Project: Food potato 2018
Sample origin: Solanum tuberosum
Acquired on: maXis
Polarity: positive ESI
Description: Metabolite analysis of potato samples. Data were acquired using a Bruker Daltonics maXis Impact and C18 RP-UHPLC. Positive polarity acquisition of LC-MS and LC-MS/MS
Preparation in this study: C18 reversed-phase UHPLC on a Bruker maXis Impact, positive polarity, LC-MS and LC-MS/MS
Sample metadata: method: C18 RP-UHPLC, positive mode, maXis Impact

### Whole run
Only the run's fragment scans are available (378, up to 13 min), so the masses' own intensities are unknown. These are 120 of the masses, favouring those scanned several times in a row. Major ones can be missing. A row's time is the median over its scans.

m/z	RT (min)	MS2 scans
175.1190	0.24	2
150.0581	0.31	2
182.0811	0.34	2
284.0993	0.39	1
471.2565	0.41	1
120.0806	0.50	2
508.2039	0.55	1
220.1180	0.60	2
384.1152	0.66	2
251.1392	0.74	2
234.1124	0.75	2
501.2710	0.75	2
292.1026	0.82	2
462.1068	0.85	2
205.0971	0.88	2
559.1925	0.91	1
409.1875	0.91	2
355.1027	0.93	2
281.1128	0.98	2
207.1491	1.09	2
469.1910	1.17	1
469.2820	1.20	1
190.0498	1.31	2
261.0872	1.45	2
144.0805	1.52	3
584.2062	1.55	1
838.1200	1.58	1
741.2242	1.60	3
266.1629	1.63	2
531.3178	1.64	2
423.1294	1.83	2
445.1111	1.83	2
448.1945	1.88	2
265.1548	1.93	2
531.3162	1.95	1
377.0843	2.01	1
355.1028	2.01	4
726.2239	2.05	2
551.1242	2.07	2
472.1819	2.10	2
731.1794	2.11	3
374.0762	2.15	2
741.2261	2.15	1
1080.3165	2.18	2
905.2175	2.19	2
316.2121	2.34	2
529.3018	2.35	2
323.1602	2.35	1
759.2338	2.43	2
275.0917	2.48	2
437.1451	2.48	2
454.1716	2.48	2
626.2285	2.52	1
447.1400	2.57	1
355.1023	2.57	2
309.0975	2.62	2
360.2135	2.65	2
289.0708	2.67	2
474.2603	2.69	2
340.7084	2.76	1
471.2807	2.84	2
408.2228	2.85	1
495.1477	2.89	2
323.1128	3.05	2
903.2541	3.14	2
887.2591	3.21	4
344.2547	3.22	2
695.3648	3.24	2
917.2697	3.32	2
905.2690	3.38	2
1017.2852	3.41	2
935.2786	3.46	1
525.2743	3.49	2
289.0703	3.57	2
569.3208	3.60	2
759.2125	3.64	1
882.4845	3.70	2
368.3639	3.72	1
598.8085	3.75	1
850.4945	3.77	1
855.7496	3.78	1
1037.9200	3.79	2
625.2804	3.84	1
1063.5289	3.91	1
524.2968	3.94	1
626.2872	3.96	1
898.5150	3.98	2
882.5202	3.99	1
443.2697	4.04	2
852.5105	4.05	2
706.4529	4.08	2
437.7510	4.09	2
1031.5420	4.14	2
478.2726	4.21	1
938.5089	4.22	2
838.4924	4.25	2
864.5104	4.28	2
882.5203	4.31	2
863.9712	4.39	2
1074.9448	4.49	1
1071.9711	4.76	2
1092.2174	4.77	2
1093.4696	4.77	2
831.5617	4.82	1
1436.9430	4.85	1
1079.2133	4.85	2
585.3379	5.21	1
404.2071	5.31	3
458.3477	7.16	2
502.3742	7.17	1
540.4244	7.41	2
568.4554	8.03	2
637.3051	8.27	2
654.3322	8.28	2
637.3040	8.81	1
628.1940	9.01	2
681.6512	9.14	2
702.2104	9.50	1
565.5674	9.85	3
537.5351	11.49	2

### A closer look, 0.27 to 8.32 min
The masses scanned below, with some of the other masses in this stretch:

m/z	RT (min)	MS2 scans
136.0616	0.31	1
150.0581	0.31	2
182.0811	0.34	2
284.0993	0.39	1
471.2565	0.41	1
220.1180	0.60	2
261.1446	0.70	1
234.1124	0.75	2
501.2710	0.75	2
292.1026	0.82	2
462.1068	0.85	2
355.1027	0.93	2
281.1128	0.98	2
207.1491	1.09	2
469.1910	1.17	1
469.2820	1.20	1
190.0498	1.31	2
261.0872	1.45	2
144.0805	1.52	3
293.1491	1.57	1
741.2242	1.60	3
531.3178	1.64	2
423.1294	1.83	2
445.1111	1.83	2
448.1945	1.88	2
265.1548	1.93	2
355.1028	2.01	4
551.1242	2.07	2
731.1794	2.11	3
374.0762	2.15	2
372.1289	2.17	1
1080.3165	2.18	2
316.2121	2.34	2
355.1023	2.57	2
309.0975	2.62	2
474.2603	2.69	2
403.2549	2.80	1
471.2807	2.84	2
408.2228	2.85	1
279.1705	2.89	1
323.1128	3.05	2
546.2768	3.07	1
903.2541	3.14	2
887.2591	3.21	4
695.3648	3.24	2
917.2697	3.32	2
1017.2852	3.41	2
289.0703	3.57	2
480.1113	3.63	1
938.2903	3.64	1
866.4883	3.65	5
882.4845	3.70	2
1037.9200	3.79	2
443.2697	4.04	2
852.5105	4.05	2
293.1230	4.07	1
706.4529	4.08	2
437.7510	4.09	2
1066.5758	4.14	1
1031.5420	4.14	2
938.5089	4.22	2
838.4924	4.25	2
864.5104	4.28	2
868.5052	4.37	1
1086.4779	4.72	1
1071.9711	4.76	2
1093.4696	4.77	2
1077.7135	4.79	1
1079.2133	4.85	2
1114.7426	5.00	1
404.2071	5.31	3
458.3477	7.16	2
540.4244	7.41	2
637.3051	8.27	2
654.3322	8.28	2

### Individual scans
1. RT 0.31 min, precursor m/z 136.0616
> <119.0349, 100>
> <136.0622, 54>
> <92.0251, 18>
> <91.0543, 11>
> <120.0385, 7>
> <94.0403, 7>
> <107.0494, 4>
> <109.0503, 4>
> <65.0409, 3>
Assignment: The ion is C5H6N5+. (p = 1.00). Class: Imidazopyrimidines.
Assigned peaks: 92.0251 C4H2N3+ loss of CH4N2; 94.0403 C4H4N3+ loss of CH2N2; 119.0349 C5H3N4+ loss of NH3; 136.0622 precursor

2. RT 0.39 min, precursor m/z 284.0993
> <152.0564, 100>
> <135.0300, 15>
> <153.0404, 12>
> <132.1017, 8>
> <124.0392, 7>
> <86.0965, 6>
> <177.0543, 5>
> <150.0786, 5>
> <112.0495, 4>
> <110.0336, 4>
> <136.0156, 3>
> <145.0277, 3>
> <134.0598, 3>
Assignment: Ion C10H14N5O5+, likely [M+H]+ of C10H13N5O5; structure open. (p = 0.96). Class: Purine nucleosides.
Assigned peaks: 112.0495 C4H6N3O+; 124.0392 C6H6NO2+; 135.0300 C5H3N4O+; 152.0564 C5H6N5O+; 153.0404 C5H5N4O2+
Candidates for C10H13N5O5 [M+H]+, with the chance of each: Guanosine, Nc1nc2c(ncn2C2OC(CO)C(O)C2O)c(=O)[nH]1 (0.42); something else (0.58)

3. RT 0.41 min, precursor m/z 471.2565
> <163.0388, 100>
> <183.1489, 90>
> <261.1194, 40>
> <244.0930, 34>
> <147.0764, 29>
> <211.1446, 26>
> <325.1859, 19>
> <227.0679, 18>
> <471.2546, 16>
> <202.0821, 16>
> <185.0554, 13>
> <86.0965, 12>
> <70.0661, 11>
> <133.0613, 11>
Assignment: Ion C20H35N6O7+, likely [M+H]+ of C20H34N6O7; structure open. (p = 0.93). Class: Polypeptides.
Assigned peaks: 86.0965 C5H12N+; 133.0613 C4H9N2O3+; 147.0764 C5H11N2O3+; 163.0388 C9H7O3+; 183.1489 C10H19N2O+; 185.0554 C7H9N2O4+; 202.0821 C7H12N3O4+; 211.1446 C11H19N2O2+; 227.0679 C10H7N6O+; 244.0930 C9H14N3O5+; 261.1194 C9H17N4O5+; 325.1859 C15H25N4O4+; 471.2546 precursor
Candidates for C20H34N6O7 [M+H]+, with the chance of each: CCC(C)C(NC(=O)C1CCCN1)C(=O)NC(CC(N)=O)C(=O)NC(CCC(N)=O)C(=O)O (in silico) (0.07); CC(C)CC(NC(=O)C1CCCN1)C(=O)NC(CC(N)=O)C(=O)NC(CCC(N)=O)C(=O)O (in silico) (0.06); something else (0.87)

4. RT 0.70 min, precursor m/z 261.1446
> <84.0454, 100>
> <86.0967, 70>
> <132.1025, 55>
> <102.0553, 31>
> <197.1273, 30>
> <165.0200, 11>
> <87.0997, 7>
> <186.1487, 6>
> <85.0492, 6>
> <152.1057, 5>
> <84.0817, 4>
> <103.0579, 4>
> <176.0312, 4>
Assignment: Ion formula probably C11H21N2O5+. This spectrum alone may not be enough to confirm it. (p = 0.84).
Assigned peaks: 86.0967 C5H12N+; 102.0553 C4H8NO2+; 132.1025 C6H14NO2+; 186.1487 C10H20NO2+ loss of CHNO3; 197.1273 C10H17N2O2+ loss of CH2O2 + H2O

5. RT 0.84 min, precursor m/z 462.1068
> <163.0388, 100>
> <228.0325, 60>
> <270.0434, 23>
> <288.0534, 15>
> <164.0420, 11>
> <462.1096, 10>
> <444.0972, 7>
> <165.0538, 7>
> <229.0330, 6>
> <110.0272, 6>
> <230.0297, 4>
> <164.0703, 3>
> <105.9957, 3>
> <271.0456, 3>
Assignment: Ion C18H24NO11S+, likely [M+H]+ of C18H23NO11S; structure open. (p = 0.93).
Assigned peaks: 110.0272 C2H8NO2S+; 163.0388 C9H7O3+; 165.0538 C9H9O3+; 228.0325 C9H10NO4S+; 270.0434 C11H12NO5S+; 288.0534 C11H14NO6S+; 444.0972 C18H22NO10S+ loss of H2O; 462.1096 precursor

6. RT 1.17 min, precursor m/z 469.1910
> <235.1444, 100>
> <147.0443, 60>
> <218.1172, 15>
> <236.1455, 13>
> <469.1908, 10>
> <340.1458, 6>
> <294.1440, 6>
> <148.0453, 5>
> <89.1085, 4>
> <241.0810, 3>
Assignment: Tentative formulas, best first: C24H29N4O4S+, score 0.19.

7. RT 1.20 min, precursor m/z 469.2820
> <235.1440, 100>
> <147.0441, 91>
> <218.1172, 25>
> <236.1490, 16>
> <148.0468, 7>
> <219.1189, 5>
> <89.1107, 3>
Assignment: The ion is C26H37N4O4+. (p = 0.97). Class: Cinnamic acids and derivatives.
Assigned peaks: 147.0441 C9H7O2+; 218.1172 C13H16NO2+; 235.1440 C13H19N2O2+

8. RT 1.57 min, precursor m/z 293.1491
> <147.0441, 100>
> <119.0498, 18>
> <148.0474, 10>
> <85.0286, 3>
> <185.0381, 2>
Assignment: Ion C15H21N2O4+, likely [M+H]+ of C15H20N2O4; structure open. (p = 0.99). Class: Cinnamic acids and derivatives.
Assigned peaks: 119.0498 C8H7O+; 147.0441 C9H7O2+
Candidates for C15H20N2O4 [M+H]+, with the chance of each: NC(CCCCNC(=O)C=Cc1ccc(O)cc1)C(=O)O (in silico) (0.14); something else (0.86)

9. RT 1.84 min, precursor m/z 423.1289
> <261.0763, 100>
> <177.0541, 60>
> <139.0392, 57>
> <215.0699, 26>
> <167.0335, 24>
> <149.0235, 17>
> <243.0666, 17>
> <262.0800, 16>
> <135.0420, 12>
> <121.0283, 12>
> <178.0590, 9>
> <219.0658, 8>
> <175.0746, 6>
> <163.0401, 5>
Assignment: Ion C20H23O10+, likely [M+H]+ of C20H22O10; structure open. (p = 0.97). Class: Stilbenes.
Assigned peaks: 121.0283 C7H5O2+; 139.0392 C7H7O3+; 149.0235 C8H5O3+; 167.0335 C8H7O4+; 175.0746 C11H11O2+; 177.0541 C10H9O3+; 215.0699 C13H11O3+; 219.0658 C12H11O4+; 261.0763 C14H13O5+
Candidates for C20H22O10 [M+H]+, with the chance of each: O=C(Cc1ccc(O)cc1)c1c(O)cc(OC2OC(CO)C(O)C(O)C2O)cc1O (in silico) (0.08); O=C(Cc1ccc(O)cc1)c1c(O)cc(O)cc1OC1OC(CO)C(O)C(O)C1O (in silico) (0.05); something else (0.87)

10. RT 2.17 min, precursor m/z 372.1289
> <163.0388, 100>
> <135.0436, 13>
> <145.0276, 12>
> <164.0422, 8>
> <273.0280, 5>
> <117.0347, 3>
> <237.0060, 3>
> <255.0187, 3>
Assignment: [M+NH4]+ of Chlorogenic Acid (C16H18O9); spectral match. O=C(C=Cc1ccc(O)c(O)c1)OC1CC(O)(C(=O)O)CC(O)C1O. Belongs to Organooxygen compounds.
Assigned peaks: 135.0436 C8H7O2+; 145.0276 C9H5O2+; 163.0388 C9H7O3+ caffeoyl acylium

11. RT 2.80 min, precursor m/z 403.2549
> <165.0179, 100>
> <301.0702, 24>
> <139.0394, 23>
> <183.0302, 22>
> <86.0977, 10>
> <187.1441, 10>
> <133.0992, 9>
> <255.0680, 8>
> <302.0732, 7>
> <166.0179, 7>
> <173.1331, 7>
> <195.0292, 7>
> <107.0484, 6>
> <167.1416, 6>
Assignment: Ion C18H35N4O6+, likely [M+H]+ of C18H34N4O6; structure open. A better scan would help confirm this. (p = 0.74).
Assigned peaks: 107.0484 C7H7O+; 139.0394 C7H7O3+; 165.0179 C8H5O4+; 173.1331 C13H17+; 187.1441 C9H19N2O2+

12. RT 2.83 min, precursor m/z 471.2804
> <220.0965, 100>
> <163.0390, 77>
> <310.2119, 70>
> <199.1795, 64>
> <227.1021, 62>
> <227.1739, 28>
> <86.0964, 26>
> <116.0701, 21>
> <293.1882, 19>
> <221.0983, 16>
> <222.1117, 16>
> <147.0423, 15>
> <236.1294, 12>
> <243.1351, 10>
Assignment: Ion C22H39N4O7+, likely [M+H]+ of C22H38N4O7; structure open. (p = 0.95).
Assigned peaks: 86.0964 C5H12N+; 116.0701 C5H10NO2+; 147.0423 C7H5N3O+•; 163.0390 C9H7O3+; 199.1795 C11H23N2O+; 220.0965 C12H14NO3+; 222.1117 C12H16NO3+; 227.1021 C10H15N2O4+; 236.1294 C16H16N2+•; 310.2119 C16H28N3O3+
Candidates for C22H38N4O7 [M+H]+, with the chance of each: CC(C)CC(N)C(=O)NC(CC(C)C)C(=O)NC(CCC(=O)O)C(=O)N1CCCC1C(=O)O (in silico) (0.04); CCC(C)C(NC(=O)C(N)CC(C)C)C(=O)NC(CCC(=O)O)C(=O)N1CCCC1C(=O)O (in silico) (0.04); CCC(C)C(N)C(=O)NC(CC(C)C)C(=O)NC(CCC(=O)O)C(=O)N1CCCC1C(=O)O (in silico) (0.03); something else (0.89)

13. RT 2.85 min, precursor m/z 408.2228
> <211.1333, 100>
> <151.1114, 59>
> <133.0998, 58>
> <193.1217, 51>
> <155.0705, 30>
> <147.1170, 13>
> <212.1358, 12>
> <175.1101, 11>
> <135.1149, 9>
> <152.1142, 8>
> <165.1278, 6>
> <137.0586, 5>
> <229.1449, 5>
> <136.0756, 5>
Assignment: Ion C18H34NO9+, likely [M+NH4]+ of C18H30O9; structure open. (p = 0.97). Class: Fatty Acyls.
Assigned peaks: 137.0586 C8H9O2+; 147.1170 C11H15+; 151.1114 C10H15O+; 155.0705 C8H11O3+; 165.1278 C11H17O+; 193.1217 C12H17O2+; 211.1333 C12H19O3+
Candidates for C18H30O9 [M+NH4]+, with the chance of each: 11-hydroxy-9,10-dihydrojasmonic acid 11-glucoside, CC(CCCC1C(=O)CCC1CC(=O)O)OC1OC(CO)C(O)C(O)C1O (0.15); something else (0.85)

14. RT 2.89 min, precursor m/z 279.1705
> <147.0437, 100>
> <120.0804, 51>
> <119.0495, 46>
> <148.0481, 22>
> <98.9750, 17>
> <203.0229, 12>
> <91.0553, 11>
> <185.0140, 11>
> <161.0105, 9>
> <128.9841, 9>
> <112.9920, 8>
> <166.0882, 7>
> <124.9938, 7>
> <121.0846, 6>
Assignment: The ion is C15H23N2O3+. (p = 0.93).
Assigned peaks: 119.0495 C8H7O+; 120.0804 C8H10N+; 147.0437 C9H7O2+
Candidates for C15H22N2O3 [M+H]+, with the chance of each: NCCCCNCCOC(=O)C=Cc1ccc(O)cc1 (in silico) (0.11); something else (0.89)

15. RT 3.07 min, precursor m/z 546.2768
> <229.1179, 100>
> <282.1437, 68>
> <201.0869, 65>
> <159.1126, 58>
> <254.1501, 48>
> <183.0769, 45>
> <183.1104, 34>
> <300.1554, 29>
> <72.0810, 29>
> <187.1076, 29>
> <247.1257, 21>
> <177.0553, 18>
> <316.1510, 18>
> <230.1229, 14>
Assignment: Ion C23H40N5O10+, likely [M+H]+ of C23H39N5O10; structure open. (p = 0.96). Class: Carboxylic acids and derivatives.
Assigned peaks: 72.0810 C4H10N+; 159.1126 C7H15N2O2+; 177.0553 C10H9O3+; 183.0769 C8H11N2O3+; 183.1104 C7H13N5O+•; 187.1076 C8H15N2O3+; 201.0869 C8H13N2O4+; 229.1179 C10H17N2O4+; 254.1501 C12H20N3O3+; 282.1437 C13H20N3O4+; 300.1554 C13H22N3O5+

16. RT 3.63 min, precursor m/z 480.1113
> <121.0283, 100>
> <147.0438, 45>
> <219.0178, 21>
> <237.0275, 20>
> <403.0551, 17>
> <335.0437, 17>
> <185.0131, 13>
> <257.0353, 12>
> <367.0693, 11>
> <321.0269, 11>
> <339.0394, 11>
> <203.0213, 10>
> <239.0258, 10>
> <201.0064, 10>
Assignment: Tentative formulas, best first: C17H26N3O9S2+, score 0.11.

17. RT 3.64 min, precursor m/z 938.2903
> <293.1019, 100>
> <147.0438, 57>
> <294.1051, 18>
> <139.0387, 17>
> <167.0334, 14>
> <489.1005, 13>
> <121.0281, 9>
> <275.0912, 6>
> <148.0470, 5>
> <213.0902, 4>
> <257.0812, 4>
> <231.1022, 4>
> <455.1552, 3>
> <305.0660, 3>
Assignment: Ion C42H52NO23+, likely [M+NH4]+ of C42H48O23; structure open. (p = 0.91).
Assigned peaks: 121.0281 C7H5O2+; 139.0387 C7H7O3+; 147.0438 C9H7O2+; 167.0334 C8H7O4+; 213.0902 C14H13O2+; 275.0912 C15H15O5+; 293.1019 C15H17O6+; 489.1005 C23H21O12+
Candidates for C42H48O23 [M+NH4]+, with the chance of each: CC1OC(OCC2OC(OC3=Cc4c(cc(O)cc4OC4OC(CO)C(O)C(O)C4O)OC3c3cc(O)c(O)c(O)c3)C(O)C(O)C2O)C(O)C(O)C1OC(=O)C=Cc1ccc(O)cc1 (0.13); CC1OC(OCC2OC(OC3=Cc4c(cc(O)cc4OC4OC(CO)C(O)C(O)C4O)OC3c3cc(O)c(O)c(O)c3)C(O)C(O)C2O)C(O)C(OC(=O)C=Cc2ccc(O)cc2)C1O (0.04); something else (0.83)

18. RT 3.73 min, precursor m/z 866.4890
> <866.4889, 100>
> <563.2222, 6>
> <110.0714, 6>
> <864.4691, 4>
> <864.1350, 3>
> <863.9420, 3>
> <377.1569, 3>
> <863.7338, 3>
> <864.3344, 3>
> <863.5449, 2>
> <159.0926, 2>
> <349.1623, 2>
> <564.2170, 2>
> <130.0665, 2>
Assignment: Unassigned.

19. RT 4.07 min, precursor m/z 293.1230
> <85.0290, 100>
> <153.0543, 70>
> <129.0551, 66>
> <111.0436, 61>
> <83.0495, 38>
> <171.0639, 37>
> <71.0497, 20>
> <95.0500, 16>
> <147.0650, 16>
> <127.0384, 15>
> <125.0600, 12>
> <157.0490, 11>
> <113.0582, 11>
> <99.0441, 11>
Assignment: The ion is C12H21O8+. (p = 1.00).
Assigned peaks: 71.0497 C4H7O+; 83.0495 C5H7O+; 85.0290 C4H5O2+; 95.0500 C6H7O+; 99.0441 C5H7O2+; 111.0436 C6H7O2+; 125.0600 C7H9O2+; 127.0384 C6H7O3+; 129.0551 C6H9O3+; 147.0650 C6H11O4+; 153.0543 C8H9O3+; 157.0490 C7H9O4+; 171.0639 C8H11O4+

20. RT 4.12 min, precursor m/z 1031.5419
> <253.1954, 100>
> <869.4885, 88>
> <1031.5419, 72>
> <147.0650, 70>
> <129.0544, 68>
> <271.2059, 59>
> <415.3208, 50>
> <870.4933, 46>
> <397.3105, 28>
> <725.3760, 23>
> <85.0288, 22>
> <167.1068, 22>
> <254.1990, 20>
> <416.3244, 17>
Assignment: The ion is C51H83O21+. (p = 1.00). Class: Steroids and steroid derivatives.
Assigned peaks: 85.0288 C4H5O2+; 129.0544 C6H9O3+; 147.0650 C6H11O4+; 167.1068 C10H15O2+; 253.1954 C19H25+; 271.2059 C19H27O+; 397.3105 C27H41O2+; 415.3208 C27H43O3+; 869.4885 C45H73O16+; 870.4933 C45H74O16+•; 1031.5419 precursor

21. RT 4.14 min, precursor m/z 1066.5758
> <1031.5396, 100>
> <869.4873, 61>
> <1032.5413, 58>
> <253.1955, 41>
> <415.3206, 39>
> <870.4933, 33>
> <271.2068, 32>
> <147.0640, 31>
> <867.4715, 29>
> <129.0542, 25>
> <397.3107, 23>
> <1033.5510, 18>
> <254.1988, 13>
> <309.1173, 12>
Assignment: [M+NH4]+ of C51H84O22: Protodioscin, CC(CCC1(O)OC2CC3C4CC=C5CC(OC6OC(CO)C(OC7OC(C)C(O)C(O)C7O)C(O)C6OC6OC(C)C(O)C(O)C6O)CCC5(C)C4CCC3(C)C2C1C)COC1OC(CO)C(O)C(O)C1O, or an isomer much like it. (p = 0.98). Class: Steroids and steroid derivatives.
Assigned peaks: 129.0542 C6H9O3+; 147.0640 C6H11O4+; 253.1955 C19H25+; 309.1173 C12H21O9+; 397.3107 C27H41O2+; 415.3206 C27H43O3+; 869.4873 C45H73O16+; 870.4933 C45H74O16+•; 1031.5396 C51H83O21+ loss of H2O + NH3
Candidates for C51H84O22 [M+NH4]+, with the chance of each: Protodioscin, CC(CCC1(O)OC2CC3C4CC=C5CC(OC6OC(CO)C(OC7OC(C)C(O)C(O)C7O)C(O)C6OC6OC(C)C(O)C(O)C6O)CCC5(C)C4CCC3(C)C2C1C)COC1OC(CO)C(O)C(O)C1O (0.11); CC(CO)CCC1(O)OC2CC3C4CC=C5CC(OC6OC(CO)C(OC7OC(CO)C(O)C(OC8OC(C)C(O)C(O)C8O)C7O)C(O)C6OC6OC(C)C(O)C(O)C6O)CCC5(C)C4CCC3(C)C2C1C (0.04); something else (0.85)

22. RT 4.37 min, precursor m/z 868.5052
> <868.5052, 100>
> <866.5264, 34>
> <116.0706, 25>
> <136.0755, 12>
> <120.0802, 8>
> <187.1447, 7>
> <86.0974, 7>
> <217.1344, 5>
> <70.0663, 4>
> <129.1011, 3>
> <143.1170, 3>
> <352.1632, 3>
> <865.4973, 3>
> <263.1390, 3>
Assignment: Fragments with one fitting formula: 136.0755 C8H10NO+, 120.0802 C8H10N+, 116.0706 C5H10NO2+.

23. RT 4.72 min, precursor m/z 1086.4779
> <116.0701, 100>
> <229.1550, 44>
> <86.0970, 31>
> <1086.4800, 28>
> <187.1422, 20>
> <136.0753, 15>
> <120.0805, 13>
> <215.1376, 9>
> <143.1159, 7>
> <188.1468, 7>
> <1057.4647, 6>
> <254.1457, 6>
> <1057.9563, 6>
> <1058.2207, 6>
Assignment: Fragments with one fitting formula: 136.0753 C8H10NO+, 120.0805 C8H10N+, 116.0701 C5H10NO2+, 86.0970 C5H12N+.

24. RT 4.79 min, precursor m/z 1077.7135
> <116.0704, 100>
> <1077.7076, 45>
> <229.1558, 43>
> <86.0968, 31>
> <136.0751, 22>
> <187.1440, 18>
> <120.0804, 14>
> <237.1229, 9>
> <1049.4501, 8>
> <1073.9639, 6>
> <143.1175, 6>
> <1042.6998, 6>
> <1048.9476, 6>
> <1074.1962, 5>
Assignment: Fragments with one fitting formula: 143.1175 C7H15N2O+, 120.0804 C8H10N+, 116.0704 C5H10NO2+, 86.0968 C5H12N+.

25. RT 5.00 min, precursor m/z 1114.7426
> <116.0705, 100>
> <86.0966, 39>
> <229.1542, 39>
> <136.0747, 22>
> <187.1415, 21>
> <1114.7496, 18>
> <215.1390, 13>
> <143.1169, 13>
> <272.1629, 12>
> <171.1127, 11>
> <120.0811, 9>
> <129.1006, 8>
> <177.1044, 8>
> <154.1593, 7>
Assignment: Fragments with one fitting formula: 171.1127 C8H15N2O2+, 154.1593 C10H20N+, 120.0811 C8H10N+, 116.0705 C5H10NO2+, 86.0966 C5H12N+.

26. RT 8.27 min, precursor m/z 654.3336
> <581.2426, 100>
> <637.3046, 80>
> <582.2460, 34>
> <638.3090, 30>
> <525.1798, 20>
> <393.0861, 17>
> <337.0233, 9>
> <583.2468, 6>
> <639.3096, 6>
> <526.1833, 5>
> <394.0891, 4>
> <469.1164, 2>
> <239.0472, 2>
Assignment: C27H53NNaO15+ fits the precursor's mass; [M+Na]+ of C27H53NO15. Structure not assigned.
Assigned peaks: 393.0861 C11H21O15+; 525.1798 C19H34NaO15+; 581.2426 C23H42NaO15+ loss of C4H11N; 637.3046 C27H50NaO15+ loss of NH3

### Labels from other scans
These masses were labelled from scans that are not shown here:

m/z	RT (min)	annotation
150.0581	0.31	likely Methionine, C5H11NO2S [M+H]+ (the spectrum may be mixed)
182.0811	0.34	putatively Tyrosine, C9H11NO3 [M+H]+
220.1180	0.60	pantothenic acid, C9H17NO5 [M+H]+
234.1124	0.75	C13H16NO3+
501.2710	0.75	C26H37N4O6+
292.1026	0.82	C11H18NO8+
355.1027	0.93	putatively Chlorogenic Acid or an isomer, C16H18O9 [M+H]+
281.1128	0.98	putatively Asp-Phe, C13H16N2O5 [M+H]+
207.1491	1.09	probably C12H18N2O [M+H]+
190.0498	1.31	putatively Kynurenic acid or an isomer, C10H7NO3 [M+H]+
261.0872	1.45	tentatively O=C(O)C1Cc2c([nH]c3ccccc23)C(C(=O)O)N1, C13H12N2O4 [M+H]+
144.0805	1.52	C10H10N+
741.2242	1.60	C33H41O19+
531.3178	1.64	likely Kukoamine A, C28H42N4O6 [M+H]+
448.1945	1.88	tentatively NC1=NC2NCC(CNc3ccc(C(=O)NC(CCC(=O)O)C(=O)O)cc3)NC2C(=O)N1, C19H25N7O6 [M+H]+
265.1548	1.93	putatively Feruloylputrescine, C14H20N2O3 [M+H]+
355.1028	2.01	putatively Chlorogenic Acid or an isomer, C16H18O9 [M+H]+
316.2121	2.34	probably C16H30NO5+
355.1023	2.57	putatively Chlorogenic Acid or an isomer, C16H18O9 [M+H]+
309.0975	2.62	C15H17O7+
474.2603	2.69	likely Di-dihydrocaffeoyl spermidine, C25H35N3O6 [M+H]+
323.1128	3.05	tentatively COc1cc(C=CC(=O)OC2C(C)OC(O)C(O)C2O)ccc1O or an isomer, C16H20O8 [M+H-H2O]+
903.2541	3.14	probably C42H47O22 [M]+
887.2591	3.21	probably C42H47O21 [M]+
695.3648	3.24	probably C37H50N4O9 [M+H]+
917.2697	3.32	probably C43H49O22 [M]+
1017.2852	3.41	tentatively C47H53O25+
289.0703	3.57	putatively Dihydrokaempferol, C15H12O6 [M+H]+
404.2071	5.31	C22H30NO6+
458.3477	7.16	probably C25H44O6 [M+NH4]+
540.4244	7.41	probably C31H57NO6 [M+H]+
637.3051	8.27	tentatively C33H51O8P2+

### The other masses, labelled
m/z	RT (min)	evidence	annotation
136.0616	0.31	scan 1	C5H6N5+
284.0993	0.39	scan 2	probably C10H13N5O5 [M+H]+
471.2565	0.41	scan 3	probably C20H34N6O7 [M+H]+
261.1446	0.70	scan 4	tentatively C11H21N2O5+
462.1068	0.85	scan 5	probably C18H23NO11S [M+H]+
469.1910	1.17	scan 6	unknown
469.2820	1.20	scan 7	C26H37N4O4+
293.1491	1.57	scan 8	probably C15H20N2O4 [M+H]+
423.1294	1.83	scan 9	probably C20H22O10 [M+H]+
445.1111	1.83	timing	probably [M+Na]+ of the molecule that gives 423.1294 (C20H22O10)
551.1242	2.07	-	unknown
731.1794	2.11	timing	probably [2M+Na]+ of the molecule that gives 372.1289 (putatively Chlorogenic Acid)
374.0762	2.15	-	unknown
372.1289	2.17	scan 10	putatively Chlorogenic Acid, C16H18O9 [M+NH4]+
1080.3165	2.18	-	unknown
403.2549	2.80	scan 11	probably C18H34N4O6 [M+H]+
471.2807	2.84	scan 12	probably C22H38N4O7 [M+H]+
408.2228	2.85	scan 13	probably C18H30O9 [M+NH4]+
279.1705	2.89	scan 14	C15H23N2O3+
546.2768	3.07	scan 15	probably C23H39N5O10 [M+H]+
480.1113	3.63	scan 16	unknown
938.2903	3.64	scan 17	probably C42H48O23 [M+NH4]+
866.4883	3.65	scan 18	unknown
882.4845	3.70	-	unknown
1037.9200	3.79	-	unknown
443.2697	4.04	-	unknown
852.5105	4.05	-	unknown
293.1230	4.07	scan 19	C12H21O8+
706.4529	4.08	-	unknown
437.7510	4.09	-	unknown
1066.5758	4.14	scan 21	Protodioscin or an isomer, C51H84O22 [M+NH4]+
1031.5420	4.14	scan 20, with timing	probably [M+H-H2O]+ of the molecule that gives 1066.5758 (Protodioscin or an isomer)
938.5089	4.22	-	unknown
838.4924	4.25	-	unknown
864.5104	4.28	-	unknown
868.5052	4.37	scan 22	unknown
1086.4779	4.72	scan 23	unknown
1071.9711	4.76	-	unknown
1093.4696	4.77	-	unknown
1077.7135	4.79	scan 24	unknown
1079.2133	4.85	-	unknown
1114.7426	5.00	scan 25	unknown
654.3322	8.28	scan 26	probably C27H53NO15 [M+Na]+

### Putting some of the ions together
- At 1.83 min, 2 masses probably come from one molecule, C20H22O10: 423.1294 [M+H]+ and 445.1111 [M+Na]+.
- At 2.17 min, 2 masses probably come from one molecule, putatively Chlorogenic Acid (C16H18O9): 372.1289 [M+NH4]+ and 731.1794 [2M+Na]+.
- At 4.14 min, 2 masses probably come from one molecule, Protodioscin or an isomer (C51H84O22): 1066.5758 [M+NH4]+ and 1031.5420 [M+H-H2O]+.